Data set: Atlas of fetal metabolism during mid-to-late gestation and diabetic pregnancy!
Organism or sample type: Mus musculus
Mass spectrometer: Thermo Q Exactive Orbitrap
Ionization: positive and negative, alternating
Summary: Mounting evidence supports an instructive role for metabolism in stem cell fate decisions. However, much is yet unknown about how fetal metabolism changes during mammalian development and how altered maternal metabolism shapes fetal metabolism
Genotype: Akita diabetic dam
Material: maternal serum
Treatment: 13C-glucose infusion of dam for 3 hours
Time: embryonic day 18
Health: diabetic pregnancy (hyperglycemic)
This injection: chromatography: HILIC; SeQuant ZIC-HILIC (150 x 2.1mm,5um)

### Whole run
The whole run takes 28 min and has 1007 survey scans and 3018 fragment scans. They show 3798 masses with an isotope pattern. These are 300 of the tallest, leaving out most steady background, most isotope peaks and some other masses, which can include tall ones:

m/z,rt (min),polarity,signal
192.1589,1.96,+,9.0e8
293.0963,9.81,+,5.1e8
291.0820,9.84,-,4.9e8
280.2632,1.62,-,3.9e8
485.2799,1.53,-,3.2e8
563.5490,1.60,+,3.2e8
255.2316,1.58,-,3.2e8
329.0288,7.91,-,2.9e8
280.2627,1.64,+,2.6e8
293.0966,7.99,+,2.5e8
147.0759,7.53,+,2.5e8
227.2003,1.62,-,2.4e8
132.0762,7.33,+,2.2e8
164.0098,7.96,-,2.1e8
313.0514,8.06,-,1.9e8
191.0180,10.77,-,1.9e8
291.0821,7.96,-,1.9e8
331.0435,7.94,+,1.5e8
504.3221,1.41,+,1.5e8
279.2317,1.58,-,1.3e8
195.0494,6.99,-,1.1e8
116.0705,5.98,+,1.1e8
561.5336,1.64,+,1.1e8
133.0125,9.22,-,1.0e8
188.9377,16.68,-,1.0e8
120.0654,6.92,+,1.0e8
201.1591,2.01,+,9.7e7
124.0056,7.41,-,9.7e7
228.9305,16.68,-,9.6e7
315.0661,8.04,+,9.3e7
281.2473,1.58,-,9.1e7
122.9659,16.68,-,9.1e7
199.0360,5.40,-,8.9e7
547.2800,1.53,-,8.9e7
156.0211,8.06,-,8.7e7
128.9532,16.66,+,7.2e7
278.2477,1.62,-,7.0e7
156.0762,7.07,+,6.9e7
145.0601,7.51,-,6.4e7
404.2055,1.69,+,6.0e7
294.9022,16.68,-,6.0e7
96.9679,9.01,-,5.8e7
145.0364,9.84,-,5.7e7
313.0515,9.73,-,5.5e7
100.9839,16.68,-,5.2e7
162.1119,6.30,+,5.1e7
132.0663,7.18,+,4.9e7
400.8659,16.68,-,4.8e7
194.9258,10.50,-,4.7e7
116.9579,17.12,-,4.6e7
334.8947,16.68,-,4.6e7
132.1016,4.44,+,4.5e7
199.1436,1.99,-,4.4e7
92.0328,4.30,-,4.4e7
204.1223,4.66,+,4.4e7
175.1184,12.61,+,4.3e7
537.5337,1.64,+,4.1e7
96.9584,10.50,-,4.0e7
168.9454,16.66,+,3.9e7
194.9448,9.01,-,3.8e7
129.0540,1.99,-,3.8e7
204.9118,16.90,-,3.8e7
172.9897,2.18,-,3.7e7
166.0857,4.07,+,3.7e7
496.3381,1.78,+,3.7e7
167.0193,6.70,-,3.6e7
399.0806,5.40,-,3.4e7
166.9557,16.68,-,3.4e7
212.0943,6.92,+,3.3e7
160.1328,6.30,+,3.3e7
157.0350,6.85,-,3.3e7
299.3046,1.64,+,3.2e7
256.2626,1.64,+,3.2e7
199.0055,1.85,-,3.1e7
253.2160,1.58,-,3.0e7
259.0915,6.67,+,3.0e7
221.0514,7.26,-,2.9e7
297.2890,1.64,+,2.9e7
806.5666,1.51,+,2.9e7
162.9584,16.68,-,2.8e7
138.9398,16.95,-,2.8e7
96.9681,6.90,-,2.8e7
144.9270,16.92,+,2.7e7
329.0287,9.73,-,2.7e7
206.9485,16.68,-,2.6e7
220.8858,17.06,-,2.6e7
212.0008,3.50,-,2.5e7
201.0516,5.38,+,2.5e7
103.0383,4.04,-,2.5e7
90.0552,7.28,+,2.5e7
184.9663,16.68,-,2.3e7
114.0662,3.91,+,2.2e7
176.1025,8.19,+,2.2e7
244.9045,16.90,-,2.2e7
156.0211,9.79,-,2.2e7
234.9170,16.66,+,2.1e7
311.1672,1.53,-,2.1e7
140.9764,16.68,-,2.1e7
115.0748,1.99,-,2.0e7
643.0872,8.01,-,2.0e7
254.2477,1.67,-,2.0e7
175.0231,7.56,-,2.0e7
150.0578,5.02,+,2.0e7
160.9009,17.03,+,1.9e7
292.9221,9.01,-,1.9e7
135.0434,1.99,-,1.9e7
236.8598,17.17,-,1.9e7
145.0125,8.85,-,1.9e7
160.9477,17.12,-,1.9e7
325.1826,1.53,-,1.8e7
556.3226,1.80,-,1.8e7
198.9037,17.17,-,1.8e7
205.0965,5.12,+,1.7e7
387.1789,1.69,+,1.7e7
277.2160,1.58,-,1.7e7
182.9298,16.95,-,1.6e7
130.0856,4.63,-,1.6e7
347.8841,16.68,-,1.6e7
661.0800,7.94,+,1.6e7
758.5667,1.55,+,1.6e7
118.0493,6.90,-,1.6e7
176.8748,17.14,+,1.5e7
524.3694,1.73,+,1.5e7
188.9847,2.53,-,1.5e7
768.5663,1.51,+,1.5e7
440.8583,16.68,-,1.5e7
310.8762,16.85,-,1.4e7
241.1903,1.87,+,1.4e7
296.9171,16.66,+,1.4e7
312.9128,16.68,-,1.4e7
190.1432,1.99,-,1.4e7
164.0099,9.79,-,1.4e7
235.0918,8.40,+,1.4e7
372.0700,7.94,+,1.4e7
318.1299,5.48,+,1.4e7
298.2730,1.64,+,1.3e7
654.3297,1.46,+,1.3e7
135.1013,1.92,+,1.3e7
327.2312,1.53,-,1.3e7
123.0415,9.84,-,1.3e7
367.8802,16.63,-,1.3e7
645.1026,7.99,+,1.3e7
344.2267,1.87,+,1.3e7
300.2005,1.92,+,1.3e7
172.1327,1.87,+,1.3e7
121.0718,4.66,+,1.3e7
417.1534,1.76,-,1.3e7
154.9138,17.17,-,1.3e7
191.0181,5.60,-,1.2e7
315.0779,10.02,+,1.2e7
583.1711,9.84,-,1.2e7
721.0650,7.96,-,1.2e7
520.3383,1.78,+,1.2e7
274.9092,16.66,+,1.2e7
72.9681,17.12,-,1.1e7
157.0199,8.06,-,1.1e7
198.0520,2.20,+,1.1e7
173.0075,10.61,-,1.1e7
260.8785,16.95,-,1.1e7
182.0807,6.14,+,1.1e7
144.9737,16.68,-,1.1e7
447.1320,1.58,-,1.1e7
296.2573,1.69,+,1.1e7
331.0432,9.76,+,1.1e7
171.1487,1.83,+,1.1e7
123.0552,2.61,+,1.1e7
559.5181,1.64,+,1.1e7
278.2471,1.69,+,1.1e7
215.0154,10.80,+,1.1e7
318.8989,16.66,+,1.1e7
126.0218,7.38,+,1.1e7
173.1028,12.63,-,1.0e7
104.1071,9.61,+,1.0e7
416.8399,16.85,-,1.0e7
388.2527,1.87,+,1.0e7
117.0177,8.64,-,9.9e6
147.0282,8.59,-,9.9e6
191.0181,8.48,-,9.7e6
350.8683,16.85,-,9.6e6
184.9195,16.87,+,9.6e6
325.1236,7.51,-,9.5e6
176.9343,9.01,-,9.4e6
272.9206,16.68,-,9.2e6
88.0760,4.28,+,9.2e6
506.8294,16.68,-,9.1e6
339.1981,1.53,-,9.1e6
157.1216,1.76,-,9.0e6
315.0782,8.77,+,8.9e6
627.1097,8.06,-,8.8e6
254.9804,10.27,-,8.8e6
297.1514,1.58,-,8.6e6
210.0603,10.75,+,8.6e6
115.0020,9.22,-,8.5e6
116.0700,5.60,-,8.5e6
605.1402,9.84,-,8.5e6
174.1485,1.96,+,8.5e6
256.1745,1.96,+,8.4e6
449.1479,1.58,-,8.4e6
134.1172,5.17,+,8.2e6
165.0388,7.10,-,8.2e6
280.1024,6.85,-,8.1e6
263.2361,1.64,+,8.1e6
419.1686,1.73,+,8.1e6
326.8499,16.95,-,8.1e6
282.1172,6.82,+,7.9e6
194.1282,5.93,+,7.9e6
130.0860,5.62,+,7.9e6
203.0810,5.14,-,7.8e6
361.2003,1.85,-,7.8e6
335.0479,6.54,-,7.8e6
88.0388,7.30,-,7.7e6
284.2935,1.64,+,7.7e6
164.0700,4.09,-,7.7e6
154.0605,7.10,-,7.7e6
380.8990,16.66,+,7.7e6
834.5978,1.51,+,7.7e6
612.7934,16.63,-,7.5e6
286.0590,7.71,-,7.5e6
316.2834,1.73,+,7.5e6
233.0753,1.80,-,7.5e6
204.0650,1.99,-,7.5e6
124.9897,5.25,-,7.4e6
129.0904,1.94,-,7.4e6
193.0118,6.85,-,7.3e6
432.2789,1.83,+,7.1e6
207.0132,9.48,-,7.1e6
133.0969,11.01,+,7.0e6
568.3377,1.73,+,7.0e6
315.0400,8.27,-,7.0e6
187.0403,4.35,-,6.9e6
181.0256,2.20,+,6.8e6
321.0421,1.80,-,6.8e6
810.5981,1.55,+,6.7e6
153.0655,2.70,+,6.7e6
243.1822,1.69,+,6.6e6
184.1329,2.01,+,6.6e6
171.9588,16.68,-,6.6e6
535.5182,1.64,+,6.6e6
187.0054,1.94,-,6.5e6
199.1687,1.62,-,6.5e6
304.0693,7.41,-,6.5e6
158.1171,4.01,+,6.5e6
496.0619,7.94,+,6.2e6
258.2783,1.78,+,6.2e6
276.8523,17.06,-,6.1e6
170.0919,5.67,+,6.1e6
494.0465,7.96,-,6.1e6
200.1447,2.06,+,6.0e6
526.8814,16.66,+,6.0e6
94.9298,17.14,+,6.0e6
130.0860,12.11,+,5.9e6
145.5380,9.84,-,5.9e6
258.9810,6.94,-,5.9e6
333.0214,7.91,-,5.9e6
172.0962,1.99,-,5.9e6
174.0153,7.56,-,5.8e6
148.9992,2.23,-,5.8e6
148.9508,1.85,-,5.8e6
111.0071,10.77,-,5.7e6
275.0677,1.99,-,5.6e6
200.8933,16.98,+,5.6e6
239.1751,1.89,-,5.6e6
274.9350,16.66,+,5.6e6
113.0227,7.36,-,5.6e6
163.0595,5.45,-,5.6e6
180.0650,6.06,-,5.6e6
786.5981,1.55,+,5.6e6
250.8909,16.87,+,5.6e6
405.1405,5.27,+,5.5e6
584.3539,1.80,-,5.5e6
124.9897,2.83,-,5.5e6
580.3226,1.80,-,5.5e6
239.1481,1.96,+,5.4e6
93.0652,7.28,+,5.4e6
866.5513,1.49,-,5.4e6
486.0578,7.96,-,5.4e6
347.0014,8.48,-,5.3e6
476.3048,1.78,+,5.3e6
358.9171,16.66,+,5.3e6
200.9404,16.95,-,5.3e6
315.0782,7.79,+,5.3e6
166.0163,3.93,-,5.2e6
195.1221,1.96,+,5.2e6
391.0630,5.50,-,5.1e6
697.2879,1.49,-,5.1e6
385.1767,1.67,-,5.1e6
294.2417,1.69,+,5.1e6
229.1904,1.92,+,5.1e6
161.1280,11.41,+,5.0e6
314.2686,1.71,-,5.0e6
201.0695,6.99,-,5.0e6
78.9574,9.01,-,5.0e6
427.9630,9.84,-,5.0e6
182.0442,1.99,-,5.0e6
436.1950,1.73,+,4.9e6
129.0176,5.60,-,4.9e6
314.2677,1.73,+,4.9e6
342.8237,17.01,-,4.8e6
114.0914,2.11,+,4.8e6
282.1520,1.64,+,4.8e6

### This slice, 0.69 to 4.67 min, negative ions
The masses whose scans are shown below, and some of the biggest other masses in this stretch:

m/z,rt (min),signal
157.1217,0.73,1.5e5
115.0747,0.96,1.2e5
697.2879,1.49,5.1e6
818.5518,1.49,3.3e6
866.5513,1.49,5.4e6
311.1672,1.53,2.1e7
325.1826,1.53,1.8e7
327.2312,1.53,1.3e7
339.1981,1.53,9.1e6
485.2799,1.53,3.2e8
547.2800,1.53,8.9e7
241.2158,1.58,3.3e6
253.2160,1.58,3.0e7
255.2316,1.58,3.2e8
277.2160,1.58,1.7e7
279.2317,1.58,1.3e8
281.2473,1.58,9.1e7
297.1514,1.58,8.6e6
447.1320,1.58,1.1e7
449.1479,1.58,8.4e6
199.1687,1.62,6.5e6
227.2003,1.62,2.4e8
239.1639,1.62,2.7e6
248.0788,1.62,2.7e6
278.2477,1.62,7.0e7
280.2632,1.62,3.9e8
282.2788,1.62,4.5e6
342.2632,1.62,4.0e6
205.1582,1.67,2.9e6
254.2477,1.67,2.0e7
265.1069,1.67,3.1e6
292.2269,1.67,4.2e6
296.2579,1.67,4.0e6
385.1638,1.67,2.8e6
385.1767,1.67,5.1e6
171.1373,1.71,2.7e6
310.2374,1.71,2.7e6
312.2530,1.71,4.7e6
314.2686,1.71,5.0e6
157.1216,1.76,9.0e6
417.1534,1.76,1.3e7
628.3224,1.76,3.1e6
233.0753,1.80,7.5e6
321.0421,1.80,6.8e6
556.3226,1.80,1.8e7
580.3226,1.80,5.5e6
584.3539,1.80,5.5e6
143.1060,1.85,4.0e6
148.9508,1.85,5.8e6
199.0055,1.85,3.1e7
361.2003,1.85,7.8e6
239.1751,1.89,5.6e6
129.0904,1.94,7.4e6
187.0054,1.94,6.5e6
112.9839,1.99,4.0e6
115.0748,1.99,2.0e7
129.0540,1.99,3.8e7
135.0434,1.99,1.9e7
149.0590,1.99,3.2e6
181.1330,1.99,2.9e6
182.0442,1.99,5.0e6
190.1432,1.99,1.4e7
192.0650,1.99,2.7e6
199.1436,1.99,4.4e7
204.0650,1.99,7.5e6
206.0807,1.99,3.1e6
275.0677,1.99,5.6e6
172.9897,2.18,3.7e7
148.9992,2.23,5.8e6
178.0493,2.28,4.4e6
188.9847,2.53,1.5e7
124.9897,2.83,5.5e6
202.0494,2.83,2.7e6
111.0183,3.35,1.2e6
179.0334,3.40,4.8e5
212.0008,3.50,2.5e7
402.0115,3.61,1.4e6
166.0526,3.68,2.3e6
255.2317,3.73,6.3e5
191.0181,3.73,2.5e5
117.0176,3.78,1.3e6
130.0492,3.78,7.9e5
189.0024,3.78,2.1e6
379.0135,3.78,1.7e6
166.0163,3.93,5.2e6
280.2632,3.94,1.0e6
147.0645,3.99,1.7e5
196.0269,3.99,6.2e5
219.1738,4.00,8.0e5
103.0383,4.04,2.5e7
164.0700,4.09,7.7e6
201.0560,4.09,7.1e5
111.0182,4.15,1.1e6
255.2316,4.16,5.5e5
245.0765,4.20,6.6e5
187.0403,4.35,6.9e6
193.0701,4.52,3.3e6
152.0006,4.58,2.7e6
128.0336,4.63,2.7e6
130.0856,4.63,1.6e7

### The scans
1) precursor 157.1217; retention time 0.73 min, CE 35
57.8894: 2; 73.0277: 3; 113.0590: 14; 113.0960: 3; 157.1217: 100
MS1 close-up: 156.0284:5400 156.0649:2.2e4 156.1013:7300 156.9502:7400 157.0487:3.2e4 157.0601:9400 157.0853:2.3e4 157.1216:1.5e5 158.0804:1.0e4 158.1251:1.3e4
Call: Best ion formula, uncertain: C9H17O2-.

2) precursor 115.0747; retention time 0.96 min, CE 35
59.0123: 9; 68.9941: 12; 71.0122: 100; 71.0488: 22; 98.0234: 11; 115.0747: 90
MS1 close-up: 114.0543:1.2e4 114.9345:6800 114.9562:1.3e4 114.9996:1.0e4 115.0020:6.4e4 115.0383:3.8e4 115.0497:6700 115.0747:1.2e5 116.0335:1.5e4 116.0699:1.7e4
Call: Formula candidates: C6H11O2-, score 0.66. If right, neutral C6H12O2, [M-H]-. Assuming C6H11O2-: fragments: 71.0488 C4H7O-, 71.0122 C3H3O2-, 59.0123 C2H3O2-. The spectrum may be mixed.

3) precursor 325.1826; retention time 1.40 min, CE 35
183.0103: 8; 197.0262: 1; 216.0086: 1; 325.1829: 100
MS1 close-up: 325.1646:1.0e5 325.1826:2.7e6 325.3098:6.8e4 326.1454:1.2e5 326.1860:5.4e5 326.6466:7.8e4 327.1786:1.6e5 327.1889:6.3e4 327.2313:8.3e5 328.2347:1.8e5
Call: C18H29O3S-; most likely C18H30O3S as [M-H]-. No structure assigned.
Possible structures for C18H30O3S [M-H]- (probability):
4-dodecan-3-ylbenzenesulfonic acid, CCCCCCCCCC(CC)c1ccc(S(=O)(=O)O)cc1 17%
4-dodecan-6-ylbenzenesulfonic acid, CCCCCCC(CCCCC)c1ccc(S(=O)(=O)O)cc1 12%
4-dodecan-2-ylbenzenesulfonic acid, CCCCCCCCCCC(C)c1ccc(S(=O)(=O)O)cc1 6%
Dodecylbenzenesulfonic acid, CCCCCCCCCCCCc1ccc(S(=O)(=O)O)cc1 5%
something else 60%
Assigned peaks:
325.1829 C18H29O3S- precursor
197.0262 C9H9O3S-
183.0103 C8H7O3S-

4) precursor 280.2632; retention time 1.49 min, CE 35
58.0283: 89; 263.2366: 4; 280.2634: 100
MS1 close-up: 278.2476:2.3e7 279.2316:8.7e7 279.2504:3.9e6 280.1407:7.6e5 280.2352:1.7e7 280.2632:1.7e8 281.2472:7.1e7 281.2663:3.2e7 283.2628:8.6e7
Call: Best ion formula, uncertain: C18H34NO-.
Assigned peaks:
280.2634 C18H34NO- precursor
263.2366 C18H31O- (NH3 lost)
58.0283 C2H4NO-

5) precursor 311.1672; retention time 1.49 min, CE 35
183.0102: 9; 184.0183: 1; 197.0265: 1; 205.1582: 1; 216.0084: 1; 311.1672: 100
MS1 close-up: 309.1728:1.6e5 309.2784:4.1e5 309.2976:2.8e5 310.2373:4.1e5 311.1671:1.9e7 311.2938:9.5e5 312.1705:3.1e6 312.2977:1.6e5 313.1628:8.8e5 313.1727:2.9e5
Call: C17H27O3S-; most likely C17H28O3S as [M-H]-. No structure assigned. Class: Benzene and substituted derivatives.
Possible structures for C17H28O3S [M-H]- (probability):
4-undecan-3-ylbenzenesulfonic acid, CCCCCCCCC(CC)c1ccc(S(=O)(=O)O)cc1 13%
4-undecan-6-ylbenzenesulfonic acid, CCCCCC(CCCCC)c1ccc(S(=O)(=O)O)cc1 11%
C11-LAS, CCCCCCC(CCCC)c1ccc(S(=O)(=O)O)cc1 7%
4-undecan-2-ylbenzenesulfonic acid, CCCCCCCCCC(C)c1ccc(S(=O)(=O)O)cc1 7%
something else 62%
Assigned peaks:
311.1672 C17H27O3S- precursor
205.1582 C14H21O-
197.0265 C9H9O3S-
183.0102 C8H7O3S-

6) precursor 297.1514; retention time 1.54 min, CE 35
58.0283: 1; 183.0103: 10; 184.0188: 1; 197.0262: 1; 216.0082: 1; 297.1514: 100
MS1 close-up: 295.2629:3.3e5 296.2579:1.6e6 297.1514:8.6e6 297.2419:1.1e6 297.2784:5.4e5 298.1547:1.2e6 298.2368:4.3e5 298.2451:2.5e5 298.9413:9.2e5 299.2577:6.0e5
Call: C16H25O3S-; most likely C16H26O3S as [M-H]-. No structure assigned.
Possible structures for C16H26O3S [M-H]- (probability):
4-decan-3-ylbenzenesulfonic acid, CCCCCCCC(CC)c1ccc(S(=O)(=O)O)cc1 19%
4-decan-2-ylbenzenesulfonic acid, CCCCCCCCC(C)c1ccc(S(=O)(=O)O)cc1 7%
4-decylbenzenesulfonic acid, CCCCCCCCCCc1ccc(S(=O)(=O)O)cc1 5%
4-decan-5-ylbenzenesulfonic acid, CCCCCC(CCCC)c1ccc(S(=O)(=O)O)cc1 4%
C10-LAS, CCCCCCC(CCC)c1ccc(S(=O)(=O)O)cc1 4%
something else 61%
Assigned peaks:
297.1514 C16H25O3S- precursor
197.0262 C9H9O3S-
183.0103 C8H7O3S-

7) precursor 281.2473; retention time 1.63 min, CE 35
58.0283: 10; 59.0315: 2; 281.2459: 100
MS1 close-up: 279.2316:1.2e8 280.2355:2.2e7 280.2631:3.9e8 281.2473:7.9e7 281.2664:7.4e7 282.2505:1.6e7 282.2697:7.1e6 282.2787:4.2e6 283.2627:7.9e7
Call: Best ion formula, uncertain: C18H33O2-. The spectrum may be mixed.

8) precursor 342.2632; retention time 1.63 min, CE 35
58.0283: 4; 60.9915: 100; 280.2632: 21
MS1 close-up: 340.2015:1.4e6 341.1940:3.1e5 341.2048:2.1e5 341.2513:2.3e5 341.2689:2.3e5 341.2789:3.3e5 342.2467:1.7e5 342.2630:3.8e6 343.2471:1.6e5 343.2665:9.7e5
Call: Composition C19H36NO4-; not identified further. This ion alone may not settle the call.
Assigned peaks:
280.2632 C18H34NO- (CH2O3 lost)
60.9915 CHO3-
58.0283 C2H4NO-

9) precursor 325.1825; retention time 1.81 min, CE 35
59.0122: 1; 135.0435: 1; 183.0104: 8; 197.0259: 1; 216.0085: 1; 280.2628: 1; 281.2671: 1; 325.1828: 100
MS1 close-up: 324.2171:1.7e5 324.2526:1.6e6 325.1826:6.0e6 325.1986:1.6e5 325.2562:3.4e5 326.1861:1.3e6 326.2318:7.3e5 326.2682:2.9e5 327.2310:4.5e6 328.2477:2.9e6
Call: C18H29O3S-; most likely C18H30O3S as [M-H]-. No structure assigned. Class: Benzene and substituted derivatives.
Possible structures for C18H30O3S [M-H]- (probability):
4-dodecan-3-ylbenzenesulfonic acid, CCCCCCCCCC(CC)c1ccc(S(=O)(=O)O)cc1 17%
4-dodecan-6-ylbenzenesulfonic acid, CCCCCCC(CCCCC)c1ccc(S(=O)(=O)O)cc1 12%
4-dodecan-2-ylbenzenesulfonic acid, CCCCCCCCCCC(C)c1ccc(S(=O)(=O)O)cc1 6%
Dodecylbenzenesulfonic acid, CCCCCCCCCCCCc1ccc(S(=O)(=O)O)cc1 5%
something else 60%
Assigned peaks:
325.1828 C18H29O3S- precursor
197.0259 C9H9O3S-
183.0104 C8H7O3S-
135.0435 C8H7O2-
59.0122 C2H3O2-

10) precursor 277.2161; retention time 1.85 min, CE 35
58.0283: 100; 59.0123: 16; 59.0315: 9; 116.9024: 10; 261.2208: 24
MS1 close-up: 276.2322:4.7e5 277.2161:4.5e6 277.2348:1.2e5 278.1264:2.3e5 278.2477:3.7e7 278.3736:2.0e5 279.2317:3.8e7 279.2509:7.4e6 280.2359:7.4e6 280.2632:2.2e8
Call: Low-mass fragments fit 59.0123 C2H3O2-, 58.0283 C2H4NO-.

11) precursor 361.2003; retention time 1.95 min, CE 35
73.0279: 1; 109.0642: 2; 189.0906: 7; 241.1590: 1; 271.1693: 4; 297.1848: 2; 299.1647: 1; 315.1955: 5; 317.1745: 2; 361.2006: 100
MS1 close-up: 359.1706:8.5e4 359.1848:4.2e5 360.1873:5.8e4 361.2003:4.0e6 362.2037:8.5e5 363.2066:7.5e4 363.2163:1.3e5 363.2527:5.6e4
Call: Composition C21H29O5-; not identified further.
Assigned peaks:
361.2006 C21H29O5- precursor
317.1745 C19H25O4- (C2H4O lost)
315.1955 C20H27O3- (CH2O2 lost)
299.1647 C19H23O3- (C2H6O2 lost)
297.1848 C20H25O2- (CH2O2 + H2O lost)
271.1693 C18H23O2- (C3H6O3 lost)
241.1590 C17H21O-
189.0906 C12H13O2-
109.0642 C7H9O-
73.0279 C3H5O2-

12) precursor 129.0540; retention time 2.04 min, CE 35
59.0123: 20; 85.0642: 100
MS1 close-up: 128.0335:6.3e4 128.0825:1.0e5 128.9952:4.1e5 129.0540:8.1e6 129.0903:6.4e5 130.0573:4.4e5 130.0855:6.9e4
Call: Composition C6H9O3-; not identified further.
Assigned peaks:
85.0642 C5H9O- (CO2 lost)
59.0123 C2H3O2- (C4H6O lost)

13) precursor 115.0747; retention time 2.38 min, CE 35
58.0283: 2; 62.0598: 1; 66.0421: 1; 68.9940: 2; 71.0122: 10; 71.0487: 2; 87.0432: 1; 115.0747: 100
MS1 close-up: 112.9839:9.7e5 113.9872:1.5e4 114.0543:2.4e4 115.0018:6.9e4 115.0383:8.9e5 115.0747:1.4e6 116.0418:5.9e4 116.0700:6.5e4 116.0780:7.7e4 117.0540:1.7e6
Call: Formula candidates: C6H11O2-, score 0.59. If right, neutral C6H12O2, [M-H]-. Assuming C6H11O2-: assigned ions: 71.0487 C4H7O-, 71.0122 C3H3O2-. Mass differences fit C2H4 to 87.0432.

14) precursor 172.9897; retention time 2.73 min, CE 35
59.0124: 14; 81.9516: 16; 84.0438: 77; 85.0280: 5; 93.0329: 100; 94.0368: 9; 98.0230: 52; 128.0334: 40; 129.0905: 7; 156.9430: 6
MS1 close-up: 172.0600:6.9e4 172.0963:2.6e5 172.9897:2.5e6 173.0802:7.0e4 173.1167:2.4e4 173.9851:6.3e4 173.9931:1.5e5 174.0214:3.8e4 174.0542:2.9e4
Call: Composition C6H5O4S-; not identified further. A better scan would help confirm this. Much of the strong signal is not assigned to this ion.

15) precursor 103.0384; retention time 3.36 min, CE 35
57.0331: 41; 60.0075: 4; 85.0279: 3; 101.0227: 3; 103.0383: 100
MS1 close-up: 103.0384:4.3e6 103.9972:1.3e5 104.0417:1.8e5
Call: Mass differences fit CH2O2 to 57.0331. Low-mass fragments fit 57.0331 C3H5O-.

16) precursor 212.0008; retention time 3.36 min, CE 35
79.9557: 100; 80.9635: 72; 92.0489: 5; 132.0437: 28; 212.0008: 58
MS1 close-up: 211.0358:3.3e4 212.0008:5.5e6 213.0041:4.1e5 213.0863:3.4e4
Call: [M-H]-, C8H7NO4S, O=S(=O)(O)Oc1c[nH]c2ccccc12, Indoxyl sulfate [level 2].
Assigned peaks:
212.0008 C8H6NO4S- precursor
92.0489 C6H6N-
80.9635 HO3S-

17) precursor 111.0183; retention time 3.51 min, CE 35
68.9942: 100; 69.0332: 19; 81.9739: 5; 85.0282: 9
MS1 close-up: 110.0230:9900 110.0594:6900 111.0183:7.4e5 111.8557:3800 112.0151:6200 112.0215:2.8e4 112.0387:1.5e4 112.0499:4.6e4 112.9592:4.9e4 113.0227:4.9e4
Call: Composition C4H3N2O2-; not identified further. A better scan would help confirm this. Much of the strong signal is not assigned to this ion.

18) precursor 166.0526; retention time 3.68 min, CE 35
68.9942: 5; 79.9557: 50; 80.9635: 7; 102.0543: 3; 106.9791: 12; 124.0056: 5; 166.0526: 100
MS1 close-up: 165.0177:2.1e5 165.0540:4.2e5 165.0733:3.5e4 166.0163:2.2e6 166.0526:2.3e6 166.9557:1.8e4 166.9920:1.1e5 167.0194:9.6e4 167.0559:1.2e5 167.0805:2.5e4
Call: Likely inorganic or metal-containing ion. A better scan would help confirm this. The spectrum may be mixed.

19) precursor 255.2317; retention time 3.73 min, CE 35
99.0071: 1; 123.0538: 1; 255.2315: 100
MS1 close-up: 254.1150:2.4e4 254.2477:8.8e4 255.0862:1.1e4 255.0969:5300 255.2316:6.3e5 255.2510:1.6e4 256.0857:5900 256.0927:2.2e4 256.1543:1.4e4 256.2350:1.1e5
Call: Composition C16H31O2-; not identified further. A better scan would help confirm this.

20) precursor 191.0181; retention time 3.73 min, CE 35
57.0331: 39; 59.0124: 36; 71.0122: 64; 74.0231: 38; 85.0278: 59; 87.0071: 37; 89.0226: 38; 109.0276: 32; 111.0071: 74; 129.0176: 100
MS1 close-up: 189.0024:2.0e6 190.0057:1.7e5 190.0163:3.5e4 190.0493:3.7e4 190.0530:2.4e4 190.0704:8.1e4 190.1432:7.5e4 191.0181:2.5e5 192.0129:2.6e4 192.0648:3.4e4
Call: Composition C6H7O7-; not identified further. Much of the strong signal is not assigned to this ion.

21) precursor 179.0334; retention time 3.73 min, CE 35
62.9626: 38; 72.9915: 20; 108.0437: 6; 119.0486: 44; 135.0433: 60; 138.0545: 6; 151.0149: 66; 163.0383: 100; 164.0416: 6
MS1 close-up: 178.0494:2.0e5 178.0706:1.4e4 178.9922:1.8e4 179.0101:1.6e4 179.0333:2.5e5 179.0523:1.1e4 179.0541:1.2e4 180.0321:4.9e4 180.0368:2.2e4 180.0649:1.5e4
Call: Mass differences fit CO2 to 135.0433. Low-mass fragments fit 72.9915 C2HO3-.

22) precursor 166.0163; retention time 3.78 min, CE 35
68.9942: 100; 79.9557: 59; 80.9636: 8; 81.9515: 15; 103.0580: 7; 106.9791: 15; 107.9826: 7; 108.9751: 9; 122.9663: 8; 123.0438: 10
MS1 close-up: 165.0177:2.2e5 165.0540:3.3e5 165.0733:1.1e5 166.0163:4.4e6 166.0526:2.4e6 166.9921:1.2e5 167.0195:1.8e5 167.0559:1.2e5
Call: Likely inorganic or metal-containing ion.

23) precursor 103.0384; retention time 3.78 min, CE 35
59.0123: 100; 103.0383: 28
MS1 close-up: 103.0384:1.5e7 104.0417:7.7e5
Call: Composition C4H7O3-; not identified further.
Assigned peaks:
59.0123 C2H3O2- (C2H4O lost)

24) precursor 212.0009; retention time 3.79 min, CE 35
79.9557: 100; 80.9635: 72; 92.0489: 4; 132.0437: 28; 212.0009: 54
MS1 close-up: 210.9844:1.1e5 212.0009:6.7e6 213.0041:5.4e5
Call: [M-H]-, C8H7NO4S, O=S(=O)(O)Oc1c[nH]c2ccccc12, Indoxyl sulfate [level 2].
Assigned peaks:
212.0009 C8H6NO4S- precursor
92.0489 C6H6N-
80.9635 HO3S-

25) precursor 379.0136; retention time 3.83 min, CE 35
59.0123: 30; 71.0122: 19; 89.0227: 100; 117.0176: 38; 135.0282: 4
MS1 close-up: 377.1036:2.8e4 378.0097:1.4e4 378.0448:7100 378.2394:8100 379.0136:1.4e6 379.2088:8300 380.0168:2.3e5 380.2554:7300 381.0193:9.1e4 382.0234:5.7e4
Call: Low-mass fragments fit 89.0227 C3H5O3-, 71.0122 C3H3O2-, 59.0123 C2H3O2-. Often a marker: 89.0227 (lactate); isomers are possible.

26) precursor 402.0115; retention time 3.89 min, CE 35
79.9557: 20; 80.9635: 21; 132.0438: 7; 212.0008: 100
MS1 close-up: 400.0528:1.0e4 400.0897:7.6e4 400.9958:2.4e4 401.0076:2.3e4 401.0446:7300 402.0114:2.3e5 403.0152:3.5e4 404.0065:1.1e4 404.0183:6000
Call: Formula candidates: C14H17BrN3O4S-, score 0.09.

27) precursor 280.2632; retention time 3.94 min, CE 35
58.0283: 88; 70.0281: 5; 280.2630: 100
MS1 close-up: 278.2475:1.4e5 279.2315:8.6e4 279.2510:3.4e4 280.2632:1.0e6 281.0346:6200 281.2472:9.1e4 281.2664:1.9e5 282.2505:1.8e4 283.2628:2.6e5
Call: A weak lead: FA 18:1 amide, C18H35NO, [M-H]-.
Assigned peaks:
280.2630 C18H34NO- precursor
58.0283 C2H4NO-

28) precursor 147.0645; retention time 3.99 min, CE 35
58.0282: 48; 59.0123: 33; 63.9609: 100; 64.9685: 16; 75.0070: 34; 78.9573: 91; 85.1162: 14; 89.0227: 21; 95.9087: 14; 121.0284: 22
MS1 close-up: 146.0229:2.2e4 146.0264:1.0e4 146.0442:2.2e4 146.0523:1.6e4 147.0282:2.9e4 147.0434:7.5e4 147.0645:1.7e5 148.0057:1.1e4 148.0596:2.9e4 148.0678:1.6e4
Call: Composition C6H11O4-; not identified further. A better scan would help confirm this. Much of the strong signal is not assigned to this ion.

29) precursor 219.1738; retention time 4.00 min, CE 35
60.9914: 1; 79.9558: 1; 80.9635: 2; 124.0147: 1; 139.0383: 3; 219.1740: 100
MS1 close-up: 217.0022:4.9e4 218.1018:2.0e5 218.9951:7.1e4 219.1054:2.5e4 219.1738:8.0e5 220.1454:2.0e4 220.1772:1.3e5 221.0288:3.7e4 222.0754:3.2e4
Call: Best ion formula, uncertain: C15H23O-. A better scan would help confirm this.

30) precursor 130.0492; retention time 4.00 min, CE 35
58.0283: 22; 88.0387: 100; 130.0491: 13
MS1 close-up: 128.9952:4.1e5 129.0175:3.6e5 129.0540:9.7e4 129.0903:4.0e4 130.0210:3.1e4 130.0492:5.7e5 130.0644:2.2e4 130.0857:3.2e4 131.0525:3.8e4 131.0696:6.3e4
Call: Tentatively N-acetylalanine, CC(=O)NC(C)C(=O)O (C5H9NO3, [M-H]-). A better scan would help confirm this.
Possible structures for C5H9NO3 [M-H]- (probability):
N-acetylalanine, CC(=O)NC(C)C(=O)O 68%
something else 32%
Assigned peaks:
88.0387 C3H6NO2- (C2H2O lost)
58.0283 C2H4NO- (C3H4O2 lost)

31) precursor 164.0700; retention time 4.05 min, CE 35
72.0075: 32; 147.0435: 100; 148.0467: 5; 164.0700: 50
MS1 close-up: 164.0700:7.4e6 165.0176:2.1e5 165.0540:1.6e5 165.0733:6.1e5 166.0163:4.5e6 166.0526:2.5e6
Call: Neutral formula C9H11NO2 ([M-H]-); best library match Phenylalanine, SMILES NC(Cc1ccccc1)C(=O)O.
Assigned peaks:
164.0700 C9H10NO2- precursor
147.0435 C9H7O2- (NH3 lost)
72.0075 C2H2NO2- (C7H8 lost)

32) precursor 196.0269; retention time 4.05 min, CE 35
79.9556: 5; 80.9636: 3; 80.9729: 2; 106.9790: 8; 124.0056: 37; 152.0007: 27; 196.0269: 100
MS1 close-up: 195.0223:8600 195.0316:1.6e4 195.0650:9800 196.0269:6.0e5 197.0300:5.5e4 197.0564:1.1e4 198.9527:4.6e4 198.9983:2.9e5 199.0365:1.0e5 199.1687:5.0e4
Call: C5H10NO5S-; most likely C5H11NO5S as [M-H]-. No structure assigned.

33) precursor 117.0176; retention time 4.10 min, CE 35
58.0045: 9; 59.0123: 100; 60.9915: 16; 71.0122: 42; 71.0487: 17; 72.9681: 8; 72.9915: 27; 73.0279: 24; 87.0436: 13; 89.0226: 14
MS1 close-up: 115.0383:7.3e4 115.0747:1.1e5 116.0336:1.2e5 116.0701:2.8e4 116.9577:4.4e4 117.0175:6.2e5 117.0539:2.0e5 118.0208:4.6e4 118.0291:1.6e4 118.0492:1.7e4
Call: Formula candidates: C4H5O4-, score 0.85. Assuming C4H5O4-: peaks explained: 73.0279 C3H5O2-, 72.9915 C2HO3-, 71.0122 C3H3O2-, 60.9915 CHO3-, 59.0123 C2H3O2-. Mass differences fit CO to 89.0226, CO2 to 73.0279, CH2O2 to 71.0122.

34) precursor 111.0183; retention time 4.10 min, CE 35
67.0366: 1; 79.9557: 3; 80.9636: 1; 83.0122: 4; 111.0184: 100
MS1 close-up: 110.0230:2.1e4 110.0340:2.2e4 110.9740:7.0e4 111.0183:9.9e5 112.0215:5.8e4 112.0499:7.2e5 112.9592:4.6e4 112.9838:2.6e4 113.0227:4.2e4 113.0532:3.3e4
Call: Likely inorganic or metal-containing ion. A better scan would help confirm this.

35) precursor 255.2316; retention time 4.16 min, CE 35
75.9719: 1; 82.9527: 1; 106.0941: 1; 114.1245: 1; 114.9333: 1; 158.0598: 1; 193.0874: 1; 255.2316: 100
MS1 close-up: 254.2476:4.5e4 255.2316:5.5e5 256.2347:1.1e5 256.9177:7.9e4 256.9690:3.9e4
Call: Best ion formula, uncertain: C16H31O2-. A better scan would help confirm this.

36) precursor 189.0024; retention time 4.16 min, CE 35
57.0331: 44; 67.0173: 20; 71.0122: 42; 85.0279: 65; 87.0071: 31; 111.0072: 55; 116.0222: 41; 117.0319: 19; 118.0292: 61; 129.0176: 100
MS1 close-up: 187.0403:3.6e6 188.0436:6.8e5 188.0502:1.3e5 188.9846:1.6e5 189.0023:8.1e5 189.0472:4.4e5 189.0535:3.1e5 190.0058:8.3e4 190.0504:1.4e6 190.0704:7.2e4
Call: C6H5O7-; most likely C6H6O7 as [M-H]-. No structure assigned. Much of the strong signal is not assigned to this ion. The spectrum may be mixed.

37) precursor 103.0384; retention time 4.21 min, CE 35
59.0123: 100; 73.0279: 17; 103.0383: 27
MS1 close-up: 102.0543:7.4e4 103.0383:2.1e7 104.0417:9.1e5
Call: Composition C4H7O3-; not identified further.
Assigned peaks:
73.0279 C3H5O2- (CH2O lost)
59.0123 C2H3O2- (C2H4O lost)

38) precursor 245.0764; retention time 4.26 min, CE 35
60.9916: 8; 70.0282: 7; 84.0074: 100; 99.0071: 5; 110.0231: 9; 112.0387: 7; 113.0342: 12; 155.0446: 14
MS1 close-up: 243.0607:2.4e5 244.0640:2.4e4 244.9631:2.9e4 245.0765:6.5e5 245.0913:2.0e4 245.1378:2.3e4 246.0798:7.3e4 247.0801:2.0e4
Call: [M-H]- of C9H14N2O6, probably 5,6-Dihydrouridine, O=C1CCN(C2OC(CO)C(O)C2O)C(=O)N1.
Possible structures for C9H14N2O6 [M-H]- (probability):
5,6-Dihydrouridine, O=C1CCN(C2OC(CO)C(O)C2O)C(=O)N1 88%
something else 12%
Assigned peaks:
155.0446 C6H7N2O3- (C3H6O3 lost)
113.0342 C4H5N2O2-
110.0231 C5H4NO2-
99.0071 C4H3O3-
84.0074 C3H2NO2-
70.0282 C3H4NO-
60.9916 CHO3-

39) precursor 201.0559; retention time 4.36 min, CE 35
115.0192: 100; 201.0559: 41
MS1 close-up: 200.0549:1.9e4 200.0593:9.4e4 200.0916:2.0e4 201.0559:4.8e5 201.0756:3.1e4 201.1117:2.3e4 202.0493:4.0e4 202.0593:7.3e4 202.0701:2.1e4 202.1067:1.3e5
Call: Best ion formula, uncertain: C12H9O3-.

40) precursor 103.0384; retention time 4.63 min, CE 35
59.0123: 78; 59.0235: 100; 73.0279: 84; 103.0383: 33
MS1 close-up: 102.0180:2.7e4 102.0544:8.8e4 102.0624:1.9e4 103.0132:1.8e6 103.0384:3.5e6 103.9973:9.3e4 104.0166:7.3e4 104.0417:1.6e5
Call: Mass differences fit CH2O to 73.0279. Low-mass fragments fit 73.0279 C3H5O2-, 59.0123 C2H3O2-.

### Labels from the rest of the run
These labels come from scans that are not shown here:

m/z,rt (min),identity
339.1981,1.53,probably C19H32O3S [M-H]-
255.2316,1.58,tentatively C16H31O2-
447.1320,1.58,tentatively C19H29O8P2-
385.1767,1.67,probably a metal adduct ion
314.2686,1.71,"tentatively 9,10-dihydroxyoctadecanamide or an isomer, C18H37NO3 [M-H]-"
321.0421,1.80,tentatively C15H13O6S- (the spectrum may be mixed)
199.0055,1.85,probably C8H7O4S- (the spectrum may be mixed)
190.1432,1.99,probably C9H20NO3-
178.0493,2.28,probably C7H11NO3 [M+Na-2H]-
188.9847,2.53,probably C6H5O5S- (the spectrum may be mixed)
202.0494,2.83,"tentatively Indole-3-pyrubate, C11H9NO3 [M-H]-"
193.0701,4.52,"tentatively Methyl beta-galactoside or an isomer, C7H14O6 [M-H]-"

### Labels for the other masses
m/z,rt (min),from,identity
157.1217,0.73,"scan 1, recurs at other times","tentatively C9H17O2- (perhaps background, or a peak's tail)"
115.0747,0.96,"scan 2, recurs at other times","unknown (perhaps background, or a peak's tail)"
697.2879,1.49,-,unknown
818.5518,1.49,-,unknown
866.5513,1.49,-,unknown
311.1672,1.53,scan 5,probably C17H28O3S [M-H]-
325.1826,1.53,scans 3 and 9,probably C18H30O3S [M-H]-
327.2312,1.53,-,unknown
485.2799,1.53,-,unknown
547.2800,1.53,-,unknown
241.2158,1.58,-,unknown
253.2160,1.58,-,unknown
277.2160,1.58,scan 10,unknown
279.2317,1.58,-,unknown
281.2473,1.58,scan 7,tentatively C18H33O2- (the spectrum may be mixed)
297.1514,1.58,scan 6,probably C16H26O3S [M-H]-
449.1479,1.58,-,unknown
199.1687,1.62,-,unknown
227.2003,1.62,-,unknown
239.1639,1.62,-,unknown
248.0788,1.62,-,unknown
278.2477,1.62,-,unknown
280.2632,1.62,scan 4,tentatively C18H34NO-
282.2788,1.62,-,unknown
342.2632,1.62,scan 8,probably C19H36NO4-
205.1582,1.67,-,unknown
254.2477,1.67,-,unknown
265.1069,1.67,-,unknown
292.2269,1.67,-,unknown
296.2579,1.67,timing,"probably [M-H-H2O]- of the molecule that gives 314.2686 (tentatively 9,10-dihydroxyoctadecanamide or an isomer)"
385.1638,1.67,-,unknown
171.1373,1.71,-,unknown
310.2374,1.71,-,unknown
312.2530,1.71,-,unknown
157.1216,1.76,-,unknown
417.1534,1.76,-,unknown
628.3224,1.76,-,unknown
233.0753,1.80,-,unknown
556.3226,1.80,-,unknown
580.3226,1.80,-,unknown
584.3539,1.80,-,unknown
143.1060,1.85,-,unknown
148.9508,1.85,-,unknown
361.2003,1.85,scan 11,C21H29O5-
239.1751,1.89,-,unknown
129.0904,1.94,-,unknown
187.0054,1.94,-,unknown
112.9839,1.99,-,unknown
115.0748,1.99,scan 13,unknown
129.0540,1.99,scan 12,C6H9O3-
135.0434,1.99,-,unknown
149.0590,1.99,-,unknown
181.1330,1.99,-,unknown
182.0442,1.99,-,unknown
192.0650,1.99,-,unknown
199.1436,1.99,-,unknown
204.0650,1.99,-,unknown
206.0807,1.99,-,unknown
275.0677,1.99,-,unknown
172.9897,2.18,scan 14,probably C6H5O4S- (the spectrum may be mixed)
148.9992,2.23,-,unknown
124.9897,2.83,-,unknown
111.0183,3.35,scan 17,probably C4H3N2O2- (the spectrum may be mixed)
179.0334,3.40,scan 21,unknown
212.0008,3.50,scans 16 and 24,"putatively Indoxyl sulfate, C8H7NO4S [M-H]-"
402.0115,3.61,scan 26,unknown
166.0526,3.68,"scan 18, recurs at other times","probably an inorganic or metal-containing ion (perhaps background, or a peak's tail)"
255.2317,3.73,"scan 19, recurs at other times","probably C16H31O2- (perhaps background, or a peak's tail)"
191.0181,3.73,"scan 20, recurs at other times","probably C6H7O7- (the spectrum may be mixed) (perhaps background, or a peak's tail)"
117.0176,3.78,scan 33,unknown
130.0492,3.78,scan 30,"tentatively N-acetylalanine, C5H9NO3 [M-H]-"
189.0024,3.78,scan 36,probably C6H6O7 [M-H]- (the spectrum may be mixed)
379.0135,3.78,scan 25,unknown
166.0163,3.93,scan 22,probably an inorganic or metal-containing ion
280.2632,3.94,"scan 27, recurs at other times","tentatively FA 18:1 amide, C18H35NO [M-H]-, usually a lab contaminant (perhaps background, or a peak's tail)"
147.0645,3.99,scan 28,probably C6H11O4- (the spectrum may be mixed)
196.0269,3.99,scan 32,probably C5H11NO5S [M-H]-
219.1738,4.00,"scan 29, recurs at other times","tentatively C15H23O- (perhaps background, or a peak's tail)"
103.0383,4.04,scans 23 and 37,C4H7O3-
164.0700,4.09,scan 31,"putatively Phenylalanine, C9H11NO2 [M-H]-"
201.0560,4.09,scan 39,tentatively C12H9O3-
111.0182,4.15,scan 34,probably an inorganic or metal-containing ion
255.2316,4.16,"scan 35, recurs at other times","tentatively C16H31O2- (perhaps background, or a peak's tail)"
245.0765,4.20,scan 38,"likely 5,6-Dihydrouridine, C9H14N2O6 [M-H]-"
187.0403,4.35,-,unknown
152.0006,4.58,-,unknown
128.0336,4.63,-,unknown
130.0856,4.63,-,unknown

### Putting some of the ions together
- At 1.71 min, 2 masses probably come from one molecule, tentatively 9,10-dihydroxyoctadecanamide or an isomer (C18H37NO3): 314.2686 [M-H]- and 296.2579 [M-H-H2O]-.